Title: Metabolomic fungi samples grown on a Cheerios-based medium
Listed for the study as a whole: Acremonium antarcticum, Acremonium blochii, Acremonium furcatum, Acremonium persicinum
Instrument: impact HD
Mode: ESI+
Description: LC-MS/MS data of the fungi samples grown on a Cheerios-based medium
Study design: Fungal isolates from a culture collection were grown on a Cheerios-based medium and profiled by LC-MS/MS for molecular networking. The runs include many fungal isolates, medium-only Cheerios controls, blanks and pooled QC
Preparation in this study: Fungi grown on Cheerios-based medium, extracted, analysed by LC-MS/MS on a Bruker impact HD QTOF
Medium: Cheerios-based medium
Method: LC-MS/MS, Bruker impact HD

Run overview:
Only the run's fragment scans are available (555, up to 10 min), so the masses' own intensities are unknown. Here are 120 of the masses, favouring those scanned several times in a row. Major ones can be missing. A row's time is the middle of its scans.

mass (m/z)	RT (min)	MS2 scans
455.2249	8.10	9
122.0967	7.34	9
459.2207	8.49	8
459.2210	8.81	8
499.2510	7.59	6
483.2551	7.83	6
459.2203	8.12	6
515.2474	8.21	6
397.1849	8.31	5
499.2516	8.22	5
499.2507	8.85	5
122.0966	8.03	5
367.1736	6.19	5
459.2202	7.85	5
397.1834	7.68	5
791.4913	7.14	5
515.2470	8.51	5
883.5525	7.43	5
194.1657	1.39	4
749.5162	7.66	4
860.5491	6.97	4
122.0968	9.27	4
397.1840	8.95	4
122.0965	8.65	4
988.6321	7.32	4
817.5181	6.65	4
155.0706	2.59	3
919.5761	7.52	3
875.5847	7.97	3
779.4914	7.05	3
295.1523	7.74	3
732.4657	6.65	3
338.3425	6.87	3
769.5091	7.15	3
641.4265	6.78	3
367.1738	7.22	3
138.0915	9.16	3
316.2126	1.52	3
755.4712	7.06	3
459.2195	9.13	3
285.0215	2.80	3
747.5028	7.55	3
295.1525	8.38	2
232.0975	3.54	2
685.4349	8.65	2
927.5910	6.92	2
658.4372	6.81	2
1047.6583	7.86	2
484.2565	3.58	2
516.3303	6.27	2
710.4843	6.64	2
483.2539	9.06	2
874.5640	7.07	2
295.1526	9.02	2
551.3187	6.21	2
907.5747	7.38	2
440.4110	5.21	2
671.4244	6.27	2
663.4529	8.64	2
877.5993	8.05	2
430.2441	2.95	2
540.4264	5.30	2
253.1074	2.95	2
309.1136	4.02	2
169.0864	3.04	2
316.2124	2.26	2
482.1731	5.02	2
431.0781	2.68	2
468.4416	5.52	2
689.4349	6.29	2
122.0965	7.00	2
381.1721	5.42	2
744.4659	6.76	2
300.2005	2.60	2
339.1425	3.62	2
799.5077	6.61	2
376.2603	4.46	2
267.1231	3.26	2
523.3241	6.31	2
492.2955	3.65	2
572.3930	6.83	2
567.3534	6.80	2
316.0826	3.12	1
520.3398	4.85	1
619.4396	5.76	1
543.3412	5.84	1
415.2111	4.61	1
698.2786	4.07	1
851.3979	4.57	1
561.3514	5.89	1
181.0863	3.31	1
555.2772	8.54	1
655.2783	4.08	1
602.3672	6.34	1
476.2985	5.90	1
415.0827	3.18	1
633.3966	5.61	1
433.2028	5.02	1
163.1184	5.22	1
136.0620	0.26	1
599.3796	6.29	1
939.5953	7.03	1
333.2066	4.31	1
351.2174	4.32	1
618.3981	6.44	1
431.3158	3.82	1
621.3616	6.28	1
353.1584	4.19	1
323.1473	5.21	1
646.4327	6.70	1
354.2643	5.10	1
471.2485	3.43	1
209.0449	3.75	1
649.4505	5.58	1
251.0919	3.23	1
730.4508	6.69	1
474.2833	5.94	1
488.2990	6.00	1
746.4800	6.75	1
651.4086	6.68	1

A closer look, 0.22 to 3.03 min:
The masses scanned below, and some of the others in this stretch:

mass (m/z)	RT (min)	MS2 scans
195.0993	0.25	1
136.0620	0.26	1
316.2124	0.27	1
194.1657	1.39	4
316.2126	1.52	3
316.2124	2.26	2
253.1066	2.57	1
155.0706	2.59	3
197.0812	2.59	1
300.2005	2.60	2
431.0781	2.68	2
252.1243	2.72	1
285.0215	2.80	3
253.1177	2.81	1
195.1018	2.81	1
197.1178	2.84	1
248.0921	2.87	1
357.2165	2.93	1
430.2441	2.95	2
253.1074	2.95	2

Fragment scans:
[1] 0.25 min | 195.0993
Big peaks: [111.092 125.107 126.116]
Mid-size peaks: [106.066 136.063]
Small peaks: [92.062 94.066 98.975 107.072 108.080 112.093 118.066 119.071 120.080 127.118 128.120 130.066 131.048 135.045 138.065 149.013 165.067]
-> Low-mass fragments fit 125.107 C7H13N2+.

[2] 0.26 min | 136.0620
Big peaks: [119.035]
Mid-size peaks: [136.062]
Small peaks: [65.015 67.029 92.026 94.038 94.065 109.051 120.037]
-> Composition C5H6N5+; not identified further. Likely class: Imidazopyrimidines.
Peak formulas, by exact mass:
119.035 C5H3N4+ (NH3 lost)
136.062 precursor

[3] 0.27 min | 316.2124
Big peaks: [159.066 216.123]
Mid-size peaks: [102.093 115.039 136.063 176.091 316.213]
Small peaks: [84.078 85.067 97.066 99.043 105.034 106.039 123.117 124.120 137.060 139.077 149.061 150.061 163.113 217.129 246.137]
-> Tentatively COC(=O)CCC(=O)OCCN1C(C)(C)CC(O)CC1(C)C or a related isomer (C16H29NO5, [M+H]+).
Candidates for C16H29NO5 [M+H]+, with the chance of each:
37% COC(=O)CCC(=O)OCCN1C(C)(C)CC(O)CC1(C)C
6% C=C(CC(=O)OC)OOCCN1C(C)(C)CC(O)CC1(C)C
3% COC(=O)CCC(=O)OCCN1C(C)(C)CCC(O)C1(C)C
54% other
Peak formulas, by exact mass:
97.066 C6H9O+
99.043 C5H7O2+
102.093 C5H12NO+
105.034 C7H5O+
115.039 C5H7O3+
123.117 C9H15+ (C7H15NO5 lost)
149.061 C9H9O2+
159.066 C7H11O4+ (C9H19NO lost)
176.091 C7H14NO4+ (C9H16O lost)
216.123 C10H18NO4+ (C6H12O lost)
316.213 precursor

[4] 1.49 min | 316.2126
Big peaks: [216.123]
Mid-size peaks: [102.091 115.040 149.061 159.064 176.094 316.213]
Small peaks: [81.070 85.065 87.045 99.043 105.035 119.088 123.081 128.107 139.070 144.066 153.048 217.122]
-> Tentatively COC(=O)CCC(=O)OCCN1C(C)(C)CC(O)CC1(C)C (C16H29NO5, [M+H]+).
Candidates for C16H29NO5 [M+H]+, with the chance of each:
52% COC(=O)CCC(=O)OCCN1C(C)(C)CC(O)CC1(C)C
6% C=C(CC(=O)OC)OOCCN1C(C)(C)CC(O)CC1(C)C
3% COC(=O)CCC(=O)OCCN1C(C)(C)CCC(O)C1(C)C
39% other
Peak formulas, by exact mass:
81.070 C6H9+
85.065 C5H9O+
87.045 C4H7O2+
102.091 C5H12NO+
105.035 C7H5O+
115.040 C5H7O3+
123.081 C8H11O+ (C8H19NO4 lost)
128.107 C7H14NO+ (C9H16O4 lost)
144.066 C6H10NO3+ (C10H20O2 lost)
149.061 C9H9O2+
216.123 C10H18NO4+ (C6H12O lost)
217.122 C14H17O2+
316.213 precursor

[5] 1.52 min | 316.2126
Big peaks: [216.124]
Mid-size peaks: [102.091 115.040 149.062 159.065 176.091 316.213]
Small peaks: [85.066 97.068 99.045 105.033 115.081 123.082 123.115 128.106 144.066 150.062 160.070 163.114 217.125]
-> Tentatively COC(=O)CCC(=O)OCCN1C(C)(C)CC(O)CC1(C)C (C16H29NO5, [M+H]+).
Candidates for C16H29NO5 [M+H]+, with the chance of each:
53% COC(=O)CCC(=O)OCCN1C(C)(C)CC(O)CC1(C)C
6% C=C(CC(=O)OC)OOCCN1C(C)(C)CC(O)CC1(C)C
3% COC(=O)CCC(=O)OCCN1C(C)(C)CCC(O)C1(C)C
38% other
Peak formulas, by exact mass:
85.066 C5H9O+
99.045 C5H7O2+
102.091 C5H12NO+
105.033 C7H5O+
115.040 C5H7O3+
144.066 C6H10NO3+ (C10H20O2 lost)
159.065 C7H11O4+ (C9H19NO lost)
176.091 C7H14NO4+ (C9H16O lost)
216.124 C10H18NO4+ (C6H12O lost)
316.213 precursor

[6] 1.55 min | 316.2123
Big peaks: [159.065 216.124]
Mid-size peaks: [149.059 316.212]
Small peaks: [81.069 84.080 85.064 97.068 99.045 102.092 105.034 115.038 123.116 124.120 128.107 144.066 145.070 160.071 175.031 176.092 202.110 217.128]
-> Tentatively COC(=O)CCC(=O)OCCN1C(C)(C)CC(O)CC1(C)C (C16H29NO5, [M+H]+).
Candidates for C16H29NO5 [M+H]+, with the chance of each:
53% COC(=O)CCC(=O)OCCN1C(C)(C)CC(O)CC1(C)C
6% C=C(CC(=O)OC)OOCCN1C(C)(C)CC(O)CC1(C)C
3% COC(=O)CCC(=O)OCCN1C(C)(C)CCC(O)C1(C)C
38% other
Peak formulas, by exact mass:
85.064 C5H9O+
99.045 C5H7O2+
102.092 C5H12NO+
105.034 C7H5O+
115.038 C5H7O3+
123.116 C9H15+ (C7H15NO5 lost)
144.066 C6H10NO3+ (C10H20O2 lost)
159.065 C7H11O4+ (C9H19NO lost)
176.092 C7H14NO4+ (C9H16O lost)
216.124 C10H18NO4+ (C6H12O lost)
316.212 precursor

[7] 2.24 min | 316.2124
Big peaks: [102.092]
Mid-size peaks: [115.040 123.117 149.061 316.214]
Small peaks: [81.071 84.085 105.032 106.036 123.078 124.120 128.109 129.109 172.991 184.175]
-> Likely formula C16H29NO5 ([M+H]+, ion C16H30NO5+). Likely class: Fatty Acyls.
Candidates for C16H29NO5 [M+H]+, with the chance of each:
11% COC(=O)CCC(=O)OCCN1C(C)(C)CC(O)CC1(C)C
3% CC1(C)CC(OC(=O)CCCC(=O)O)CC(C)(C)N1CCO (in silico)
3% COC(=O)CCC(=O)OC1CC(C)(C)N(CCO)C(C)(C)C1 (in silico)
83% other
Peak formulas, by exact mass:
81.071 C6H9+
102.092 C5H12NO+
115.040 C5H7O3+
123.117 C9H15+ (C7H15NO5 lost)
149.061 C9H9O2+
316.214 precursor

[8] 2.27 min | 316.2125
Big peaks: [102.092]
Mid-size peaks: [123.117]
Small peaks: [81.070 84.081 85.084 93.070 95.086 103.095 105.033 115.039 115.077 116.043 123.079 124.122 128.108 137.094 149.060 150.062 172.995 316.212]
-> Likely formula C16H29NO5 ([M+H]+, ion C16H30NO5+).
Candidates for C16H29NO5 [M+H]+, with the chance of each:
11% COC(=O)CCC(=O)OCCN1C(C)(C)CC(O)CC1(C)C
3% CC1(C)CC(OC(=O)CCCC(=O)O)CC(C)(C)N1CCO (in silico)
3% COC(=O)CCC(=O)OC1CC(C)(C)N(CCO)C(C)(C)C1 (in silico)
83% other
Peak formulas, by exact mass:
81.070 C6H9+
84.081 C5H10N+
102.092 C5H12NO+
105.033 C7H5O+
115.039 C5H7O3+
123.117 C9H15+ (C7H15NO5 lost)
128.108 C7H14NO+ (C9H16O4 lost)
149.060 C9H9O2+
316.212 precursor

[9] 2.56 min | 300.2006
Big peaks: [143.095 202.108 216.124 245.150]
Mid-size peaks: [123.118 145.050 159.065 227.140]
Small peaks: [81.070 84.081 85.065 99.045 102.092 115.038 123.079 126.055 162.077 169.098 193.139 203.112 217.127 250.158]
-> Best ion formula, uncertain: C12H30NO7+. The call may need more than this one scan.
Peak formulas, by exact mass:
81.070 C6H9+
85.065 C5H9O+
99.045 C5H7O2+
115.038 C5H7O3+
123.079 C8H11O+
123.118 C9H15+
145.050 C6H9O4+
159.065 C7H11O4+
162.077 C6H12NO4+
202.108 C9H16NO4+
216.124 C10H18NO4+

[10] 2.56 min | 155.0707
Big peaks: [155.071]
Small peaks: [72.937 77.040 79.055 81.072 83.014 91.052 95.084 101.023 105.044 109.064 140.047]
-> Composition C8H11O3+; not identified further. This scan alone may not settle the call.

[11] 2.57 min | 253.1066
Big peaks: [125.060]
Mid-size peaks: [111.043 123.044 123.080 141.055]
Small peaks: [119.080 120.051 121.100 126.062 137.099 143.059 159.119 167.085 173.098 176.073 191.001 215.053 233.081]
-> Best ion formula, uncertain: C13H17O5+.
Peak formulas, by exact mass:
121.100 C9H13+ (C4H4O5 lost)
123.080 C8H11O+ (C5H6O4 lost)
125.060 C7H9O2+ (C6H8O3 lost)
141.055 C7H9O3+ (C6H8O2 lost)
173.098 C12H13O+ (CH4O4 lost)

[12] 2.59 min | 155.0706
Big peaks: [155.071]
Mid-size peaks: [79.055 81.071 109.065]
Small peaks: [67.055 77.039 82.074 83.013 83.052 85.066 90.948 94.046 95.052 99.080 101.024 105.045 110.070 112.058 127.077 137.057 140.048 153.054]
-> Likely formula C8H10O3 ([M+H]+, ion C8H11O3+).
Peak formulas, by exact mass:
67.055 C5H7+ (C3H4O3 lost)
77.039 C6H5+ (C2H6O3 lost)
79.055 C6H7+ (C2H4O3 lost)
81.071 C6H9+ (C2H2O3 lost)
83.013 C4H3O2+ (C4H8O lost)
85.066 C5H9O+ (C3H2O2 lost)
99.080 C6H11O+ (C2O2 lost)
101.024 C4H5O3+ (C4H6 lost)
109.065 C7H9O+ (CH2O2 lost)
127.077 C7H11O2+ (CO lost)
155.071 precursor

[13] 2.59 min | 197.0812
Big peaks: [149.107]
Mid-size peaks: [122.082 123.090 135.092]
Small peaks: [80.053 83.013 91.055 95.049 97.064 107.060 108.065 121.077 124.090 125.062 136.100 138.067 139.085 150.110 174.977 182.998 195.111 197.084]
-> Composition C10H13O4+; not identified further. This scan alone may not settle the call. Some main peaks are unassigned, so the spectrum may be mixed.

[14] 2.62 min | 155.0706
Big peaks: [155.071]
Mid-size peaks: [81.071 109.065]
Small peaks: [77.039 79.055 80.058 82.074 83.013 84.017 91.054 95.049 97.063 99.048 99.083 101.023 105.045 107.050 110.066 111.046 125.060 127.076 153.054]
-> Likely formula C8H10O3 ([M+H]+, ion C8H11O3+).
Peak formulas, by exact mass:
77.039 C6H5+ (C2H6O3 lost)
79.055 C6H7+ (C2H4O3 lost)
81.071 C6H9+ (C2H2O3 lost)
83.013 C4H3O2+ (C4H8O lost)
91.054 C7H7+ (CH2O2 + H2O lost)
95.049 C6H7O+ (C2H4O2 lost)
101.023 C4H5O3+ (C4H6 lost)
109.065 C7H9O+ (CH2O2 lost)
127.076 C7H11O2+ (CO lost)
155.071 precursor

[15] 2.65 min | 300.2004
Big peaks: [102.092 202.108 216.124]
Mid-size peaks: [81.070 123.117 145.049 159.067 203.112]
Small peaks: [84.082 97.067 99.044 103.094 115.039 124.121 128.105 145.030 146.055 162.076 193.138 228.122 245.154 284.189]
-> Probably not a sample metabolite as such: magnesium adduct ion, MgC12H31NO4Na+.

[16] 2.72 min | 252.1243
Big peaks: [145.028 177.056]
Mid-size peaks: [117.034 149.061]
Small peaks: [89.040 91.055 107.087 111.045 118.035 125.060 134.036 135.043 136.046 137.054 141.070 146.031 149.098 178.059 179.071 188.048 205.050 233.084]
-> Probably not a sample metabolite as such: calcium adduct ion, CaC7H22N3O4+.

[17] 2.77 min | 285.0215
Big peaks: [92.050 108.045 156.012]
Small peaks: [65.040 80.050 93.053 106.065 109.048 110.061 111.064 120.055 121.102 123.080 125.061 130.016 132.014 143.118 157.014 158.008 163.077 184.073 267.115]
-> Sulfachloropyridazine, C10H9ClN4O2S, [M+H]+, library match (level 2). SMILES Nc1ccc(S(=O)(=O)Nc2ccc(Cl)nn2)cc1.
Peak formulas, by exact mass:
80.050 C5H6N+
92.050 C6H6N+ (C4H4ClN3O2S lost)
108.045 C6H6NO+ (C4H4ClN3OS lost)
110.061 C6H8NO+ (C4H2ClN3OS lost)
120.055 C6H6N3+ (C4H4ClNO2S lost)
130.016 C4H5ClN3+ (C6H5NO2S lost)
156.012 C6H6NO2S+ (C4H4ClN3 lost)

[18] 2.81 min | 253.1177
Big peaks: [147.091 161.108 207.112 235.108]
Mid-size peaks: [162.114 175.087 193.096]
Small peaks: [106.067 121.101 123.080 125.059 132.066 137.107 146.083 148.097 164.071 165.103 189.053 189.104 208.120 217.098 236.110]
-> Likely formula C12H16N2O4 ([M+H]+, ion C12H17N2O4+).
Candidates for C12H16N2O4 [M+H]+, with the chance of each:
43% 3-ethyl-2,5-pyrazinedipropanoic acid, CCc1nc(CCC(=O)O)cnc1CCC(=O)O
11% Cc1nc(CCC(=O)O)c(C)nc1CCC(=O)O
3% O=C(O)CCCc1cnc(CCCC(=O)O)cn1 (in silico)
43% other
Peak formulas, by exact mass:
121.101 C9H13+ (C3H4N2O4 lost)
123.080 C8H11O+ (C4H6N2O3 lost)
125.059 C7H9O2+ (C5H8N2O2 lost)
132.066 C5H10NO3+ (C7H7NO lost)
137.107 C8H13N2+ (C4H4O4 lost)
147.091 C9H11N2+ (C3H6O4 lost)
161.108 C10H13N2+ (C2H4O4 lost)
164.071 C9H10NO2+ (C3H7NO2 lost)
165.103 C9H13N2O+ (C3H4O3 lost)
175.087 C10H11N2O+ (C2H6O3 lost)
189.104 C11H13N2O+ (CH2O2 + H2O lost)
193.096 C10H13N2O2+ (C2H4O2 lost)
207.112 C11H15N2O2+ (CH2O2 lost)
217.098 C12H13N2O2+ (2 H2O lost)
235.108 C12H15N2O3+ (H2O lost)

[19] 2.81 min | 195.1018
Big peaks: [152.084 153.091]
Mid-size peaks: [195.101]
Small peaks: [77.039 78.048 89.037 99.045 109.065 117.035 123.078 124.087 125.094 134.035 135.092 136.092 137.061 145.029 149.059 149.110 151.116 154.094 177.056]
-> Likely formula C11H14O3 ([M+H]+, ion C11H15O3+).
Candidates for C11H14O3 [M+H]+, with the chance of each:
7% Penicilliode B, CC(=O)C(C)c1cc(O)cc(O)c1C
6% 4-Hydroxy-2,3,6-trimethylphenyl acetate, CC(=O)Oc1c(C)cc(O)c(C)c1C
87% other
Peak formulas, by exact mass:
99.045 C5H7O2+ (C6H8O lost)
109.065 C7H9O+ (C4H6O2 lost)
117.035 C8H5O+
153.091 C9H13O2+ (C2H2O lost)
195.101 precursor

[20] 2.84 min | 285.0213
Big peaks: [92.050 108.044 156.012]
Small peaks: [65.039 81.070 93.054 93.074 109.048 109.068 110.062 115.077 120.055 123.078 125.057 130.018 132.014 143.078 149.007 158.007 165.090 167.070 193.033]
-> C10H9ClN4O2S, seen as [M+H]+. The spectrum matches Sulfachloropyridazine, Nc1ccc(S(=O)(=O)Nc2ccc(Cl)nn2)cc1 (MSI level 2).
Peak formulas, by exact mass:
65.039 C5H5+
92.050 C6H6N+ (C4H4ClN3O2S lost)
108.044 C6H6NO+ (C4H4ClN3OS lost)
110.062 C6H8NO+ (C4H2ClN3OS lost)
120.055 C6H6N3+ (C4H4ClNO2S lost)
130.018 C4H5ClN3+ (C6H5NO2S lost)
156.012 C6H6NO2S+ (C4H4ClN3 lost)

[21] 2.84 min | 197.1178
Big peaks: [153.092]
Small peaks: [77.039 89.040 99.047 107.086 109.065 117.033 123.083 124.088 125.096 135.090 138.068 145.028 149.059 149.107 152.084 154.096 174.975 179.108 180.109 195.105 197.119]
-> Composition C11H17O3+; not identified further.
Peak formulas, by exact mass:
153.092 C9H13O2+ (C2H4O lost)
179.108 C11H15O2+ (H2O lost)
197.119 precursor

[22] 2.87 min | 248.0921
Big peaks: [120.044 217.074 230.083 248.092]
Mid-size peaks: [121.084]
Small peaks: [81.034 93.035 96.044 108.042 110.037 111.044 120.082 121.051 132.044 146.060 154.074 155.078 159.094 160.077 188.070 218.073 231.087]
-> Likely formula C13H13NO4 ([M+H]+, ion C13H14NO4+).
Peak formulas, by exact mass:
81.034 C5H5O+ (C8H9NO3 lost)
93.035 C6H5O+ (C7H9NO3 lost)
96.044 C5H6NO+ (C8H8O3 lost)
111.044 C6H7O2+ (C7H7NO2 lost)
120.044 C7H6NO+ (C6H8O3 lost)
120.082 C8H10N+ (C5H4O4 lost)
121.051 C4H9O4+ (C9H5N lost)
132.044 C8H6NO+ (C5H8O3 lost)
146.060 C9H8NO+ (C4H6O3 lost)
160.077 C10H10NO+ (C3H4O3 lost)
188.070 C11H10NO2+ (C2H4O2 lost)
230.083 C13H12NO3+ (H2O lost)
248.092 precursor

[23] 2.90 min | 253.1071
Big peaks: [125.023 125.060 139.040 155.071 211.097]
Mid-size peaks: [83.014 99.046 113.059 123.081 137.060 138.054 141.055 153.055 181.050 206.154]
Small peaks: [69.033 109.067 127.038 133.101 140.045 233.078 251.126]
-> Likely formula C13H16O5 ([M+H]+, ion C13H17O5+).
Candidates for C13H16O5 [M+H]+, with the chance of each:
14% CC(=O)C(C)C(=O)C(C)c1cc(O)c(C)c(=O)o1 (in silico)
3% Cc1c(O)cc(C(C)C(=O)C2(C)OC2C)oc1=O (in silico)
83% other
Peak formulas, by exact mass:
69.033 C4H5O+ (C9H12O4 lost)
83.014 C4H3O2+ (C9H14O3 lost)
99.046 C5H7O2+ (C8H10O3 lost)
113.059 C6H9O2+ (C7H8O3 lost)
123.081 C8H11O+ (C5H6O4 lost)
125.023 C6H5O3+ (C7H12O2 lost)
125.060 C7H9O2+ (C6H8O3 lost)
127.038 C6H7O3+ (C7H10O2 lost)
133.101 C10H13+ (C3H4O5 lost)
139.040 C7H7O3+ (C6H10O2 lost)
141.055 C7H9O3+ (C6H8O2 lost)
153.055 C8H9O3+ (C5H8O2 lost)
155.071 C8H11O3+ (C5H6O2 lost)
181.050 C9H9O4+ (C4H8O lost)
211.097 C11H15O4+ (C2H2O lost)

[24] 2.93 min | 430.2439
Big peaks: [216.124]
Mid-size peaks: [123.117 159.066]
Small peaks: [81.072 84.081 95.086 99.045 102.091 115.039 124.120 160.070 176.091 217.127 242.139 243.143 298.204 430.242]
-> Likely COC(=O)CCC(=O)OCCN1C(C)(C)CC(OC(=O)CCC(=O)OC)CC1(C)C (C21H35NO8, [M+H]+).
Candidates for C21H35NO8 [M+H]+, with the chance of each:
78% COC(=O)CCC(=O)OCCN1C(C)(C)CC(OC(=O)CCC(=O)OC)CC1(C)C
22% other
Peak formulas, by exact mass:
99.045 C5H7O2+
102.091 C5H12NO+
115.039 C5H7O3+
123.117 C9H15+
159.066 C7H11O4+
176.091 C7H14NO4+
216.124 C10H18NO4+
242.139 C12H20NO4+ (C9H16O4 lost)
430.242 precursor

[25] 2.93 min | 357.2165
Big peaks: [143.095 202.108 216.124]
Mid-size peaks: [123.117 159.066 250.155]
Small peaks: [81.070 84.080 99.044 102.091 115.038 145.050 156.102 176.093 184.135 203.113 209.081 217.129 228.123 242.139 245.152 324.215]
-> Probably not a sample metabolite as such: magnesium adduct ion, MgC17H34N2O2Cl+.

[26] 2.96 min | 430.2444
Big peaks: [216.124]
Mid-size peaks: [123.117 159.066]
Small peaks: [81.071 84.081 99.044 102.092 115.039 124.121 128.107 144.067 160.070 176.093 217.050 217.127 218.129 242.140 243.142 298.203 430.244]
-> Likely COC(=O)CCC(=O)OCCN1C(C)(C)CC(OC(=O)CCC(=O)OC)CC1(C)C (C21H35NO8, [M+H]+).
Candidates for C21H35NO8 [M+H]+, with the chance of each:
78% COC(=O)CCC(=O)OCCN1C(C)(C)CC(OC(=O)CCC(=O)OC)CC1(C)C
22% other
Peak formulas, by exact mass:
81.071 C6H9+
99.044 C5H7O2+
102.092 C5H12NO+
115.039 C5H7O3+
123.117 C9H15+
159.066 C7H11O4+
216.124 C10H18NO4+
242.140 C12H20NO4+ (C9H16O4 lost)
430.244 precursor

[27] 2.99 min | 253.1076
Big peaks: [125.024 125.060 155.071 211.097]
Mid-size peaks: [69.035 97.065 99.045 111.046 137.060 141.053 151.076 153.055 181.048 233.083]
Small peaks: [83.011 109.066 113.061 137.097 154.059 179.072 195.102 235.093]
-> Likely formula C13H16O5 ([M+H]+, ion C13H17O5+).
Candidates for C13H16O5 [M+H]+, with the chance of each:
15% CC(=O)C(C)C(=O)C(C)c1cc(O)c(C)c(=O)o1 (in silico)
85% other
Peak formulas, by exact mass:
69.035 C4H5O+ (C9H12O4 lost)
97.065 C6H9O+ (C7H8O4 lost)
99.045 C5H7O2+ (C8H10O3 lost)
109.066 C7H9O+ (C6H8O4 lost)
113.061 C6H9O2+ (C7H8O3 lost)
125.024 C6H5O3+ (C7H12O2 lost)
125.060 C7H9O2+ (C6H8O3 lost)
137.097 C9H13O+ (C4H4O4 lost)
151.076 C9H11O2+ (C4H6O3 lost)
153.055 C8H9O3+ (C5H8O2 lost)
155.071 C8H11O3+ (C5H6O2 lost)
179.072 C10H11O3+ (C3H6O2 lost)
181.048 C9H9O4+ (C4H8O lost)
195.102 C11H15O3+ (C2H2O2 lost)
211.097 C11H15O4+ (C2H2O lost)

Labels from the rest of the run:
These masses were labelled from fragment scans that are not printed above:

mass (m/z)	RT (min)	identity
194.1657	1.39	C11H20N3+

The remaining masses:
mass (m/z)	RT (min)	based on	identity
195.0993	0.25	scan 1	no label
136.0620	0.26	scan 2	C5H6N5+
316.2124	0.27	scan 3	tentatively COC(=O)CCC(=O)OCCN1C(C)(C)CC(O)CC1(C)C or an isomer, C16H29NO5 [M+H]+, usually a lab contaminant
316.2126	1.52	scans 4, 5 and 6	tentatively COC(=O)CCC(=O)OCCN1C(C)(C)CC(O)CC1(C)C, C16H29NO5 [M+H]+, usually a lab contaminant
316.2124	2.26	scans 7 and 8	probably C16H29NO5 [M+H]+
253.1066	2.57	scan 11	tentatively C13H17O5+
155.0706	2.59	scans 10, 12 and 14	probably C8H10O3 [M+H]+
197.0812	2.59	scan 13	probably C10H13O4+ (the spectrum may be mixed)
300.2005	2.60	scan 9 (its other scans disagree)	tentatively C12H30NO7+
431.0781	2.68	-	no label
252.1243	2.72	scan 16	probably a calcium adduct ion
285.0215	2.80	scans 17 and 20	putatively Sulfachloropyridazine, C10H9ClN4O2S [M+H]+, often an added standard
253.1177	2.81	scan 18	probably C12H16N2O4 [M+H]+
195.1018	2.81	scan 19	probably C11H14O3 [M+H]+
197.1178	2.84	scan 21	C11H17O3+
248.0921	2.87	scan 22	probably C13H13NO4 [M+H]+
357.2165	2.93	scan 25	probably a magnesium adduct ion
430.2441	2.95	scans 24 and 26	likely COC(=O)CCC(=O)OCCN1C(C)(C)CC(OC(=O)CCC(=O)OC)CC1(C)C, C21H35NO8 [M+H]+, usually a lab contaminant
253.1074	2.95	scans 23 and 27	probably C13H16O5 [M+H]+